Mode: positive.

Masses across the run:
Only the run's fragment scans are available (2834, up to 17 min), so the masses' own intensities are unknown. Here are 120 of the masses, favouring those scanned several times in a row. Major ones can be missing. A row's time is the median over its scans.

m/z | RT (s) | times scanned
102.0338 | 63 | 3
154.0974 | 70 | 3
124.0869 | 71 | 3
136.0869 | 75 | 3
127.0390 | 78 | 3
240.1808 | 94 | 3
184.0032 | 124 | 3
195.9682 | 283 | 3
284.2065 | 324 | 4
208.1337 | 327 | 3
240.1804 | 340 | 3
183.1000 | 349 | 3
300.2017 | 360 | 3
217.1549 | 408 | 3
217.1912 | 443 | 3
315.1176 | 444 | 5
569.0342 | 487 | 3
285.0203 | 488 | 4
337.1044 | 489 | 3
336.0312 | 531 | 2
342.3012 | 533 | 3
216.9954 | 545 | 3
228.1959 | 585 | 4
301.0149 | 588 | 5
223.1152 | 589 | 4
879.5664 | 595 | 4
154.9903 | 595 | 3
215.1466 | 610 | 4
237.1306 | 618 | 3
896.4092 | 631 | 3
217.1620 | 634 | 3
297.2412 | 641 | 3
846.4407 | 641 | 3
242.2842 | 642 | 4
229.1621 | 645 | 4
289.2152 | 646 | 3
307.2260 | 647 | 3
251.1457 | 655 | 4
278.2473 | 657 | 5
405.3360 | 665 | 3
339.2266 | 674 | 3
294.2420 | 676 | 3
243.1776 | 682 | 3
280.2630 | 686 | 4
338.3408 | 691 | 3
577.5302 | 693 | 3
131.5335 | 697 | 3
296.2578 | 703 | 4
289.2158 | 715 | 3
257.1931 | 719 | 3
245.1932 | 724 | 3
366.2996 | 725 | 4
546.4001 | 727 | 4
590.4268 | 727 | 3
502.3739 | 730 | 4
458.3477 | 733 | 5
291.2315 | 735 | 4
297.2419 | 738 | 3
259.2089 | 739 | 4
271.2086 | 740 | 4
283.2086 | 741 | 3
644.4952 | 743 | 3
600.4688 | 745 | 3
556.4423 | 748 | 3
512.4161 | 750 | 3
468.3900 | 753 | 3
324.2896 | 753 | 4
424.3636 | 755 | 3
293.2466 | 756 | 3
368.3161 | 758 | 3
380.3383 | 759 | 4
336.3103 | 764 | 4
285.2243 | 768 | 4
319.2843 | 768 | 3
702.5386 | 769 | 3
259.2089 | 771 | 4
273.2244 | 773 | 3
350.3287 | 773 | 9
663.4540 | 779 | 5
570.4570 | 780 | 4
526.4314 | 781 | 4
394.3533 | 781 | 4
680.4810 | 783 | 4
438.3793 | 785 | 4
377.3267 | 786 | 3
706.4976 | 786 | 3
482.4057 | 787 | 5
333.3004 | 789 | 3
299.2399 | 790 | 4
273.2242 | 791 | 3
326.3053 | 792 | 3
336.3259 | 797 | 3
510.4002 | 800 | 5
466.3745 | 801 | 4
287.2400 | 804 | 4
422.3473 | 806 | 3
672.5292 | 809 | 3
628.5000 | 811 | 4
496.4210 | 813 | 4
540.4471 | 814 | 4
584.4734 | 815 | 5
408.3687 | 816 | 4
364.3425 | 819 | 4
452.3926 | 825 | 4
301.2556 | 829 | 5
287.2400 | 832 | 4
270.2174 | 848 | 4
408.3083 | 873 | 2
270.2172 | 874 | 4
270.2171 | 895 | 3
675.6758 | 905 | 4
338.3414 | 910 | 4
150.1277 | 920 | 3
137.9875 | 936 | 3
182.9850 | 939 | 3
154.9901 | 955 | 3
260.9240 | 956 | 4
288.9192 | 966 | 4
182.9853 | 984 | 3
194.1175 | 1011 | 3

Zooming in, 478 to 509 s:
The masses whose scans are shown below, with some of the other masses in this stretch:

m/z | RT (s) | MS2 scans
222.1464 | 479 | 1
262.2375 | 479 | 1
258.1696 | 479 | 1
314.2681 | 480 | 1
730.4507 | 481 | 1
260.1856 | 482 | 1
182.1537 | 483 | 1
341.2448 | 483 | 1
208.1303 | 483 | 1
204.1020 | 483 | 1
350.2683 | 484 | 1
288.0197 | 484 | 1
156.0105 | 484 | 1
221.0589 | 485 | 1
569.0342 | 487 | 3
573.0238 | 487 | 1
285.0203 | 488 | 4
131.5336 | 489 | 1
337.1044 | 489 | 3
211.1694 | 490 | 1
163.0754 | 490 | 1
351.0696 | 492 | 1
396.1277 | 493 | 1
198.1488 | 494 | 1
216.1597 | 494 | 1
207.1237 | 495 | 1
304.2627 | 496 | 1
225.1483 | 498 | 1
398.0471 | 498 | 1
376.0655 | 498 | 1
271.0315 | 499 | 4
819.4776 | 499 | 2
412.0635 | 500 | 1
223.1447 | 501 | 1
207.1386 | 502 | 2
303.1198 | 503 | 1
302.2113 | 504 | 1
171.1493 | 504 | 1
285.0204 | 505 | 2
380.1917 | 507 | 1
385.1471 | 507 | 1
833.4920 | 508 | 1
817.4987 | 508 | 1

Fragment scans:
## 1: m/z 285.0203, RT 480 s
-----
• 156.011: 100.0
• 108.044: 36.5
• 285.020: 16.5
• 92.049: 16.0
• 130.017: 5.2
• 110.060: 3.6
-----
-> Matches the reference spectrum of Sulfachloropyridazine. Formula C10H9ClN4O2S, ion [M+H]+, structure c1cc(S(=O)(=O)Nc2ccc(Cl)nn2)ccc1N. Compound class: Benzene and substituted derivatives.
Peak assignments: m/z 92.049 C6H6N+ | m/z 108.044 C6H6NO+ | m/z 110.060 C6H8NO+ | m/z 130.017 C4H5ClN3+ | m/z 156.011 C6H6NO2S+ | m/z 285.020 precursor

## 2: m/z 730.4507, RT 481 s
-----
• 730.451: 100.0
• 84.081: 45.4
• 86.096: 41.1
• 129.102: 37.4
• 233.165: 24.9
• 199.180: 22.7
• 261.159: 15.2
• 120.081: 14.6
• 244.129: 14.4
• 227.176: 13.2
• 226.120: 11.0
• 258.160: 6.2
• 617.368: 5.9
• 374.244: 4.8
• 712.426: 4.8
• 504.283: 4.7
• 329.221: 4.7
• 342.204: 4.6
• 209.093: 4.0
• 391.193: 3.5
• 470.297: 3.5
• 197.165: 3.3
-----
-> By mass alone: 120.081 C8H10N+, 86.096 C5H12N+, 84.081 C5H10N+. Commonly read as 120.081 (phenylalanine immonium), 86.096 (leucine or isoleucine immonium), 84.081 (lysine or pipecolate immonium), though other structures fit.

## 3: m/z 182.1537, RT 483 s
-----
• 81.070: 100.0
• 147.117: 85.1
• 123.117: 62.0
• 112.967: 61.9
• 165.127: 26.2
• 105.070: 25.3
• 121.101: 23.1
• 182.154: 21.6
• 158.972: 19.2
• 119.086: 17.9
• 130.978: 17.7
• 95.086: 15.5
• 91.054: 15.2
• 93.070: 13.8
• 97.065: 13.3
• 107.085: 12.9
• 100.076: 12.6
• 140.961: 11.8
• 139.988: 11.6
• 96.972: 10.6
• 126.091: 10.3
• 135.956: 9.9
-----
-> The ion is C11H20NO+. (p = 0.99).
Peak assignments: m/z 81.070 C6H9+ | m/z 91.054 C7H7+ | m/z 93.070 C7H9+ (C4H11NO lost) | m/z 95.086 C7H11+ (C4H9NO lost) | m/z 97.065 C6H9O+ (C5H11N lost) | m/z 100.076 C5H10NO+ (C6H10 lost) | m/z 105.070 C8H9+ | m/z 107.085 C8H11+ (C3H9NO lost) | m/z 119.086 C9H11+ | m/z 121.101 C9H13+ (C2H7NO lost) | m/z 123.117 C9H15+ (C2H5NO lost) | m/z 126.091 C7H12NO+ (C4H8 lost) | m/z 147.117 C11H15+ (H2O + NH3 lost) | m/z 165.127 C11H17O+ (NH3 lost) | m/z 182.154 precursor

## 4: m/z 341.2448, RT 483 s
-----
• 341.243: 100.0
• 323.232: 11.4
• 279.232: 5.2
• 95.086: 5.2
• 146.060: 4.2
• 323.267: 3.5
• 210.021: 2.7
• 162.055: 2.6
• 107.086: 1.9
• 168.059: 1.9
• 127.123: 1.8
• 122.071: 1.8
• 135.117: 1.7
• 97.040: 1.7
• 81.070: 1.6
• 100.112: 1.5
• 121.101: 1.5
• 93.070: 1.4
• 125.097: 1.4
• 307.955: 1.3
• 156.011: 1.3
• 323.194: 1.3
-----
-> Likely formula C18H32N2O4 ([M+H]+, ion C18H33N2O4+). A better scan would help confirm this. (p = 0.75).
Peak assignments: m/z 81.070 C6H9+ | m/z 93.070 C7H9+ | m/z 95.086 C7H11+ | m/z 97.040 C4H5N2O+ | m/z 100.112 C6H14N+ | m/z 107.086 C8H11+ | m/z 121.101 C9H13+ | m/z 125.097 C8H13O+ | m/z 127.123 C7H15N2+ | m/z 135.117 C10H15+ | m/z 146.060 C9H8NO+ | m/z 162.055 C9H8NO2+ | m/z 323.232 C18H31N2O3+ (H2O lost) | m/z 341.243 precursor

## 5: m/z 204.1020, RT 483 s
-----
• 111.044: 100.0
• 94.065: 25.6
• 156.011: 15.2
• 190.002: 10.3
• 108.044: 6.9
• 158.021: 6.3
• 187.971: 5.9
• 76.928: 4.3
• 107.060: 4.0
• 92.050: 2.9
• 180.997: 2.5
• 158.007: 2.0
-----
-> Likely formula C12H13NO2 ([M+H]+, ion C12H14NO2+). (p = 0.80).
Peak assignments: m/z 94.065 C6H8N+ | m/z 108.044 C6H6NO+ (C6H8O lost) | m/z 111.044 C6H7O2+ (C6H7N lost)
Ranked candidates for C12H13NO2 [M+H]+: [5-(anilinomethyl)furan-2-yl]methanol, OCc1ccc(CNc2ccccc2)o1 (0.22) | something else (0.78)

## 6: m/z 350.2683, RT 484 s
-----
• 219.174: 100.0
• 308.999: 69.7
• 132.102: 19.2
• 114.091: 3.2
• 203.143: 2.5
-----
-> Likely formula C21H35NO3 ([M+H]+, ion C21H36NO3+). (p = 0.99). Likely class: Benzene and substituted derivatives.
Peak assignments: m/z 132.102 C6H14NO2+ | m/z 219.174 C15H23O+

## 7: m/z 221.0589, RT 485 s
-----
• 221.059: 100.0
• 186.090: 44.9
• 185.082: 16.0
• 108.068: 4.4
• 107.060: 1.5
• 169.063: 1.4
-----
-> Likely formula C10H9ClN4 ([M+H]+, ion C10H10ClN4+). (p = 0.98).
Peak assignments: m/z 185.082 C10H9N4+ (HCl lost) | m/z 186.090 C10H10N4+• | m/z 221.059 precursor
Ranked candidates for C10H9ClN4 [M+H]+: 4-N-(6-chloropyridazin-3-yl)benzene-1,4-diamine, Nc1ccc(Nc2ccc(Cl)nn2)cc1 (0.15) | 4-N-(5-chloropyrimidin-2-yl)benzene-1,4-diamine, Nc1ccc(Nc2ncc(Cl)cn2)cc1 (0.04) | Nc1ccc(Nc2nccc(Cl)n2)cc1 (in silico) (0.03) | something else (0.78)

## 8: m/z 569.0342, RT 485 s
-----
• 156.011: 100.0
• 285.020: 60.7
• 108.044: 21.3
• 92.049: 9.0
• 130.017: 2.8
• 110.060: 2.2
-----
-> Elutes with scan 1, and together they fit one molecule, C10H9ClN4O2S, as [M+H]+ there and [2M+H]+ here. So this ion is probably C20H19Cl2N8O4S2+.
Peak assignments: m/z 92.049 C6H6N+ | m/z 108.044 C6H6NO+

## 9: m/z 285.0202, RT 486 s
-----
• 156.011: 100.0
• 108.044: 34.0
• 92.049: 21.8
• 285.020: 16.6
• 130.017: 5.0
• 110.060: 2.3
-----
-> C10H9ClN4O2S, seen as [M+H]+. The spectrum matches Sulfachloropyridazine, Nc1ccc(S(=O)(=O)Nc2ccc(Cl)nn2)cc1 (MSI level 2). (Benzene and substituted derivatives).
Peak assignments: m/z 92.049 C6H6N+ | m/z 108.044 C6H6NO+ | m/z 110.060 C6H8NO+ | m/z 130.017 C4H5ClN3+ | m/z 156.011 C6H6NO2S+ | m/z 285.020 precursor

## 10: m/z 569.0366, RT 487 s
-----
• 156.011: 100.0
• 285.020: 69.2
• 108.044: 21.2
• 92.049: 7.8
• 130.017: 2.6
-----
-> Comes out with scan 1, and the two masses fit one molecule, C10H9ClN4O2S, as [M+H]+ there and [2M+H]+ here. So this ion is probably C20H19Cl2N8O4S2+.
Peak assignments: m/z 92.049 C6H6N+ | m/z 108.044 C6H6NO+

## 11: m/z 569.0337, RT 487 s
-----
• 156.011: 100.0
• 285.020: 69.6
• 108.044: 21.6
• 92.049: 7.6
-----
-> Comes out with scan 1, and together they fit one molecule, C10H9ClN4O2S, as [M+H]+ there and [2M+H]+ here. That would make the ion C20H19Cl2N8O4S2+.
Peak assignments: m/z 92.049 C6H6N+ | m/z 108.044 C6H6NO+

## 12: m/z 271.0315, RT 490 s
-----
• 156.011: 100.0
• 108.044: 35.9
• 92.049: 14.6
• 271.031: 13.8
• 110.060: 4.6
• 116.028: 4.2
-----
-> C9H10N4O2S2, seen as [M+H]+. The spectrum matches sulfamethizole, Cc1nnc(NS(=O)(=O)c2ccc(N)cc2)s1 (MSI level 2). Compound class: Benzenoids > Benzene and substituted derivatives.
Peak assignments: m/z 92.049 C6H6N+ | m/z 108.044 C6H6NO+ | m/z 110.060 C6H8NO+ | m/z 116.028 C3H6N3S+ | m/z 156.011 C6H6NO2S+ | m/z 271.031 precursor

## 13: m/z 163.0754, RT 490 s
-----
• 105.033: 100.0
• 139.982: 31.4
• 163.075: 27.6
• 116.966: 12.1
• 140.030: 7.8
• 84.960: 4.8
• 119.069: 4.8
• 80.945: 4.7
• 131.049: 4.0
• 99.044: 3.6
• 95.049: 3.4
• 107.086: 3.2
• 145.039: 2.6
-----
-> The ion is C10H11O2+. (p = 0.94).
Peak assignments: m/z 105.033 C7H5O+ (C3H6O lost) | m/z 131.049 C9H7O+ (CH4O lost) | m/z 163.075 precursor
Ranked candidates: 3-hydroxypropyl benzoate, O=C(OCCCO)c1ccccc1 as [M+H-H2O]+ (0.05) | Benzoylacetone, CC(=O)CC(=O)c1ccccc1 as [M+H]+ (0.05) | Allyl benzoate, C=CCOC(=O)c1ccccc1 as [M+H]+ (0.04) | something else (0.86)

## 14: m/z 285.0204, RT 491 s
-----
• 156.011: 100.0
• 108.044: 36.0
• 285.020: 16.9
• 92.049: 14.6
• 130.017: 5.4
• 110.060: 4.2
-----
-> [M+H]+, C10H9ClN4O2S, Nc1ccc(S(=O)(=O)Nc2ccc(Cl)nn2)cc1, Sulfachloropyridazine [level 2]. Class: Benzenoids / Benzene and substituted derivatives.
Peak assignments: m/z 92.049 C6H6N+ | m/z 108.044 C6H6NO+ | m/z 110.060 C6H8NO+ | m/z 130.017 C4H5ClN3+ | m/z 156.011 C6H6NO2S+ | m/z 285.020 precursor

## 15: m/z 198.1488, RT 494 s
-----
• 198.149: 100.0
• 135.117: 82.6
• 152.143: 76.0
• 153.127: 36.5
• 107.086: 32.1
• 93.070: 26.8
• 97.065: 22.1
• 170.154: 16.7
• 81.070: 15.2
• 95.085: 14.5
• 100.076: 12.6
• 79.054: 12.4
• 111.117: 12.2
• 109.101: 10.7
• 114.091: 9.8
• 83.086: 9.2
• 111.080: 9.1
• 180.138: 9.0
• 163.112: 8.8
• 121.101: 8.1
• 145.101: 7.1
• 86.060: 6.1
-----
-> The ion is C11H20NO2+. (p = 1.00).
Peak assignments: m/z 79.054 C6H7+ | m/z 81.070 C6H9+ | m/z 83.086 C6H11+ | m/z 86.060 C4H8NO+ | m/z 93.070 C7H9+ | m/z 95.085 C7H11+ | m/z 97.065 C6H9O+ | m/z 100.076 C5H10NO+ (C6H10O lost) | m/z 107.086 C8H11+ (C3H9NO2 lost) | m/z 109.101 C8H13+ (C3H7NO2 lost) | m/z 111.080 C7H11O+ (C4H9NO lost) | m/z 111.117 C8H15+ (C3H5NO2 lost) | m/z 114.091 C6H12NO+ (C5H8O lost) | m/z 121.101 C9H13+ (C2H7NO2 lost) | m/z 135.117 C10H15+ (CH5NO2 lost) | m/z 145.101 C11H13+ (2 H2O + NH3 lost) | m/z 152.143 C10H18N+ (CH2O2 lost) | m/z 153.127 C10H17O+ (CH3NO lost) | m/z 163.112 C11H15O+ (H2O + NH3 lost) | m/z 170.154 C10H20NO+ (CO lost) | m/z 180.138 C11H18NO+ (H2O lost) | m/z 198.149 precursor

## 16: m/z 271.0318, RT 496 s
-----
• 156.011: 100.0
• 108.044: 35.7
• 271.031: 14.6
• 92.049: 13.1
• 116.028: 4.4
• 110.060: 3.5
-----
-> C9H10N4O2S2, seen as [M+H]+. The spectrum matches sulfamethizole, Cc1nnc(NS(=O)(=O)c2ccc(N)cc2)s1 (MSI level 2). Compound class: Benzenoids > Benzene and substituted derivatives.
Peak assignments: m/z 92.049 C6H6N+ | m/z 108.044 C6H6NO+ | m/z 110.060 C6H8NO+ | m/z 116.028 C3H6N3S+ | m/z 156.011 C6H6NO2S+ | m/z 271.031 precursor

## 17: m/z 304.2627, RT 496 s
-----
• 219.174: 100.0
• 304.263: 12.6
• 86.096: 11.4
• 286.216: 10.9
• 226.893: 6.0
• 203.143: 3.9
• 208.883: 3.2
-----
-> Likely formula C20H33NO ([M+H]+, ion C20H34NO+). (p = 0.97).
Peak assignments: m/z 86.096 C5H12N+ | m/z 219.174 C15H23O+ (C5H11N lost) | m/z 304.263 precursor
Ranked candidates for C20H33NO [M+H]+: 2,6-ditert-butyl-4-(piperidin-1-ylmethyl)phenol, CC(C)(C)c1cc(CN2CCCCC2)cc(C(C)(C)C)c1O (0.39) | 2,6-ditert-butyl-4-[(cyclopentylamino)methyl]phenol, CC(C)(C)c1cc(CNC2CCCC2)cc(C(C)(C)C)c1O (0.04) | something else (0.57)

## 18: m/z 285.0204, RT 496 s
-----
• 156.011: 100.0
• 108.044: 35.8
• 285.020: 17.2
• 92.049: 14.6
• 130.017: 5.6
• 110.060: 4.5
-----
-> C10H9ClN4O2S, seen as [M+H]+. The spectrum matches Sulfachloropyridazine, Nc1ccc(S(=O)(=O)Nc2ccc(Cl)nn2)cc1 (MSI level 2). Class: Benzene and substituted derivatives.
Peak assignments: m/z 92.049 C6H6N+ | m/z 108.044 C6H6NO+ | m/z 110.060 C6H8NO+ | m/z 130.017 C4H5ClN3+ | m/z 156.011 C6H6NO2S+ | m/z 285.020 precursor

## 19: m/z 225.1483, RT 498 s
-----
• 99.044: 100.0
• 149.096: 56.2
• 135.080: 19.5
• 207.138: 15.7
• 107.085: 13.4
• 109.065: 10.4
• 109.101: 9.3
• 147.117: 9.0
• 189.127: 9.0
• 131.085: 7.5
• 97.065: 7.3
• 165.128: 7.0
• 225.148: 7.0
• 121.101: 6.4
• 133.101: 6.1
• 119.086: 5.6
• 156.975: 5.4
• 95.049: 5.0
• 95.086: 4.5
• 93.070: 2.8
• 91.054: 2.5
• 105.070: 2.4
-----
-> The ion is C13H21O3+. (p = 1.00).
Peak assignments: m/z 95.049 C6H7O+ | m/z 95.086 C7H11+ | m/z 97.065 C6H9O+ | m/z 99.044 C5H7O2+ | m/z 107.085 C8H11+ | m/z 109.065 C7H9O+ | m/z 109.101 C8H13+ | m/z 119.086 C9H11+ | m/z 121.101 C9H13+ | m/z 131.085 C10H11+ | m/z 133.101 C10H13+ (C3H8O3 lost) | m/z 135.080 C9H11O+ (C4H10O2 lost) | m/z 147.117 C11H15+ (C2H6O3 lost) | m/z 149.096 C10H13O+ (C3H8O2 lost) | m/z 165.128 C11H17O+ (C2H4O2 lost) | m/z 189.127 C13H17O+ (2 H2O lost) | m/z 207.138 C13H19O2+ (H2O lost) | m/z 225.148 precursor

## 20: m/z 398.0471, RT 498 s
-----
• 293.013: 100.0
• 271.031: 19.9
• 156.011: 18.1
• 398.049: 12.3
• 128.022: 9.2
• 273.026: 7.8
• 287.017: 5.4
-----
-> Unknown.

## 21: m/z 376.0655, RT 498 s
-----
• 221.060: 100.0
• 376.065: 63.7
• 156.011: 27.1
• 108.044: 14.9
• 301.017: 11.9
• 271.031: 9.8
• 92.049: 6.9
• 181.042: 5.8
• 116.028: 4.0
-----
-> Ranked ion formulas (unconfirmed): C18H13ClF2N3O2+ 0.09. By mass alone: 92.049 C6H6N+.

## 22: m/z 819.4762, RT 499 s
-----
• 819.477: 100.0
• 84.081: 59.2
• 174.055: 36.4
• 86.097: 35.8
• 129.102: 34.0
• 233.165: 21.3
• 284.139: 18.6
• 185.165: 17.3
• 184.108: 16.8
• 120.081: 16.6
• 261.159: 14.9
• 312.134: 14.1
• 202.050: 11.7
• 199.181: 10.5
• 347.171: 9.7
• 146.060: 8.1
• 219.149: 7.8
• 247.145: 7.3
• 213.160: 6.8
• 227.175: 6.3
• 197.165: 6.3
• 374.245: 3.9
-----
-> By mass alone: 120.081 C8H10N+, 86.097 C5H12N+, 84.081 C5H10N+. Commonly read as 120.081 (phenylalanine immonium), 84.081 (lysine or pipecolate immonium), though other structures fit.

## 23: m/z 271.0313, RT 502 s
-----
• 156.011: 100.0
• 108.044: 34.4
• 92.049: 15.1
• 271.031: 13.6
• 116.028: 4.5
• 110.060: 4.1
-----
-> [M+H]+, C9H10N4O2S2, Cc1nnc(NS(=O)(=O)c2ccc(N)cc2)s1, sulfamethizole [level 2]. Class: Benzene and substituted derivatives.
Peak assignments: m/z 92.049 C6H6N+ | m/z 108.044 C6H6NO+ | m/z 110.060 C6H8NO+ | m/z 116.028 C3H6N3S+ | m/z 156.011 C6H6NO2S+ | m/z 271.031 precursor

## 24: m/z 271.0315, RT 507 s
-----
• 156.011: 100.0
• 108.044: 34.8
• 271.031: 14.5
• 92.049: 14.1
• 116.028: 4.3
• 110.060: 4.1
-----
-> Level 2: sulfamethizole | C9H10N4O2S2 | [M+H]+ | c1(C)nnc(NS(=O)(=O)c2ccc(N)cc2)s1 Regioisomers cannot be ruled out by MS2. Compound class: Benzenoids > Benzene and substituted derivatives.
Peak assignments: m/z 92.049 C6H6N+ | m/z 108.044 C6H6NO+ | m/z 110.060 C6H8NO+ | m/z 116.028 C3H6N3S+ | m/z 156.011 C6H6NO2S+ | m/z 271.031 precursor

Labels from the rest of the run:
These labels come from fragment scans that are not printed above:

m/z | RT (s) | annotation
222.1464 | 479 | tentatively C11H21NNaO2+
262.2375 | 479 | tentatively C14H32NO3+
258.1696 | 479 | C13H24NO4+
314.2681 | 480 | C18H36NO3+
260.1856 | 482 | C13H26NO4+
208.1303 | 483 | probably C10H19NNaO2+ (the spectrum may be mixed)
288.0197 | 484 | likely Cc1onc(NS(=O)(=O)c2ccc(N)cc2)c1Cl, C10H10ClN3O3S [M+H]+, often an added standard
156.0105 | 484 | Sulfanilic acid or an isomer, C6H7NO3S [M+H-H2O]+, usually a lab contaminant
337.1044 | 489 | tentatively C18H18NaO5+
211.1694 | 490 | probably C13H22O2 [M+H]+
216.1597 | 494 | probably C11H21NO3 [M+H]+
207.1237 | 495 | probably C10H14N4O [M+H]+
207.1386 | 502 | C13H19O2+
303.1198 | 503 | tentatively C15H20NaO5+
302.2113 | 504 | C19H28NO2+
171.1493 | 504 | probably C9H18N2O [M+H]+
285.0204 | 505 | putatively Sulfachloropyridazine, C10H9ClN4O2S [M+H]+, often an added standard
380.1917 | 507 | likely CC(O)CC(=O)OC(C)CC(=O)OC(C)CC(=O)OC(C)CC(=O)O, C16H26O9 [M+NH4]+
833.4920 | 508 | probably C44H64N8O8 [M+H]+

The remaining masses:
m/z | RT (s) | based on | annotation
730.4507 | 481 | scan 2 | unassigned
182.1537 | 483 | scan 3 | C11H20NO+
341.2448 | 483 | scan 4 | probably C18H32N2O4 [M+H]+
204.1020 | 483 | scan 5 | probably C12H13NO2 [M+H]+
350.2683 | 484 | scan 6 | probably C21H35NO3 [M+H]+
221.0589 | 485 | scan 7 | probably C10H9ClN4 [M+H]+
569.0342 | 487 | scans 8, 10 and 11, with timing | probably [2M+H]+ of the molecule that gives 285.0203 (putatively Sulfachloropyridazine), often an added standard
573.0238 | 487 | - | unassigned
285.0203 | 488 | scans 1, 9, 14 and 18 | putatively Sulfachloropyridazine, C10H9ClN4O2S [M+H]+, often an added standard
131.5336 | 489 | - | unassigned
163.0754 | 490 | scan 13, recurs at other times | C10H11O2+ (perhaps background, or a peak's tail)
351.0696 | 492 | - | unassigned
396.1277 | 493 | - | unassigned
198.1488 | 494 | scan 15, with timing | probably [M+H-H2O]+ of the molecule that gives 216.1597 (C11H21NO3)
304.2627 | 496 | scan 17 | probably C20H33NO [M+H]+
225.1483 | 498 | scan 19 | C13H21O3+
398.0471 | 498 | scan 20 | unassigned
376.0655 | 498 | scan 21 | unassigned
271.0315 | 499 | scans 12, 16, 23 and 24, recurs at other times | putatively sulfamethizole, C9H10N4O2S2 [M+H]+, often an added standard (perhaps background, or a peak's tail)
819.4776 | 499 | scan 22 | unassigned
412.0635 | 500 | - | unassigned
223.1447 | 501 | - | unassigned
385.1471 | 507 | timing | probably [M+Na]+ of the molecule that gives 380.1917 (C16H26O9)
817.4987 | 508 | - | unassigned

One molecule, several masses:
- At 488 s, 2 masses probably come from one molecule, putatively Sulfachloropyridazine (C10H9ClN4O2S), often an added standard: 285.0203 [M+H]+ and 569.0342 [2M+H]+.
- At 494 s, 2 masses probably come from one molecule, C11H21NO3: 216.1597 [M+H]+ and 198.1488 [M+H-H2O]+.
- At 507 s, 2 masses probably come from one molecule, likely CC(O)CC(=O)OC(C)CC(=O)OC(C)CC(=O)OC(C)CC(=O)O (C16H26O9): 380.1917 [M+NH4]+ and 385.1471 [M+Na]+.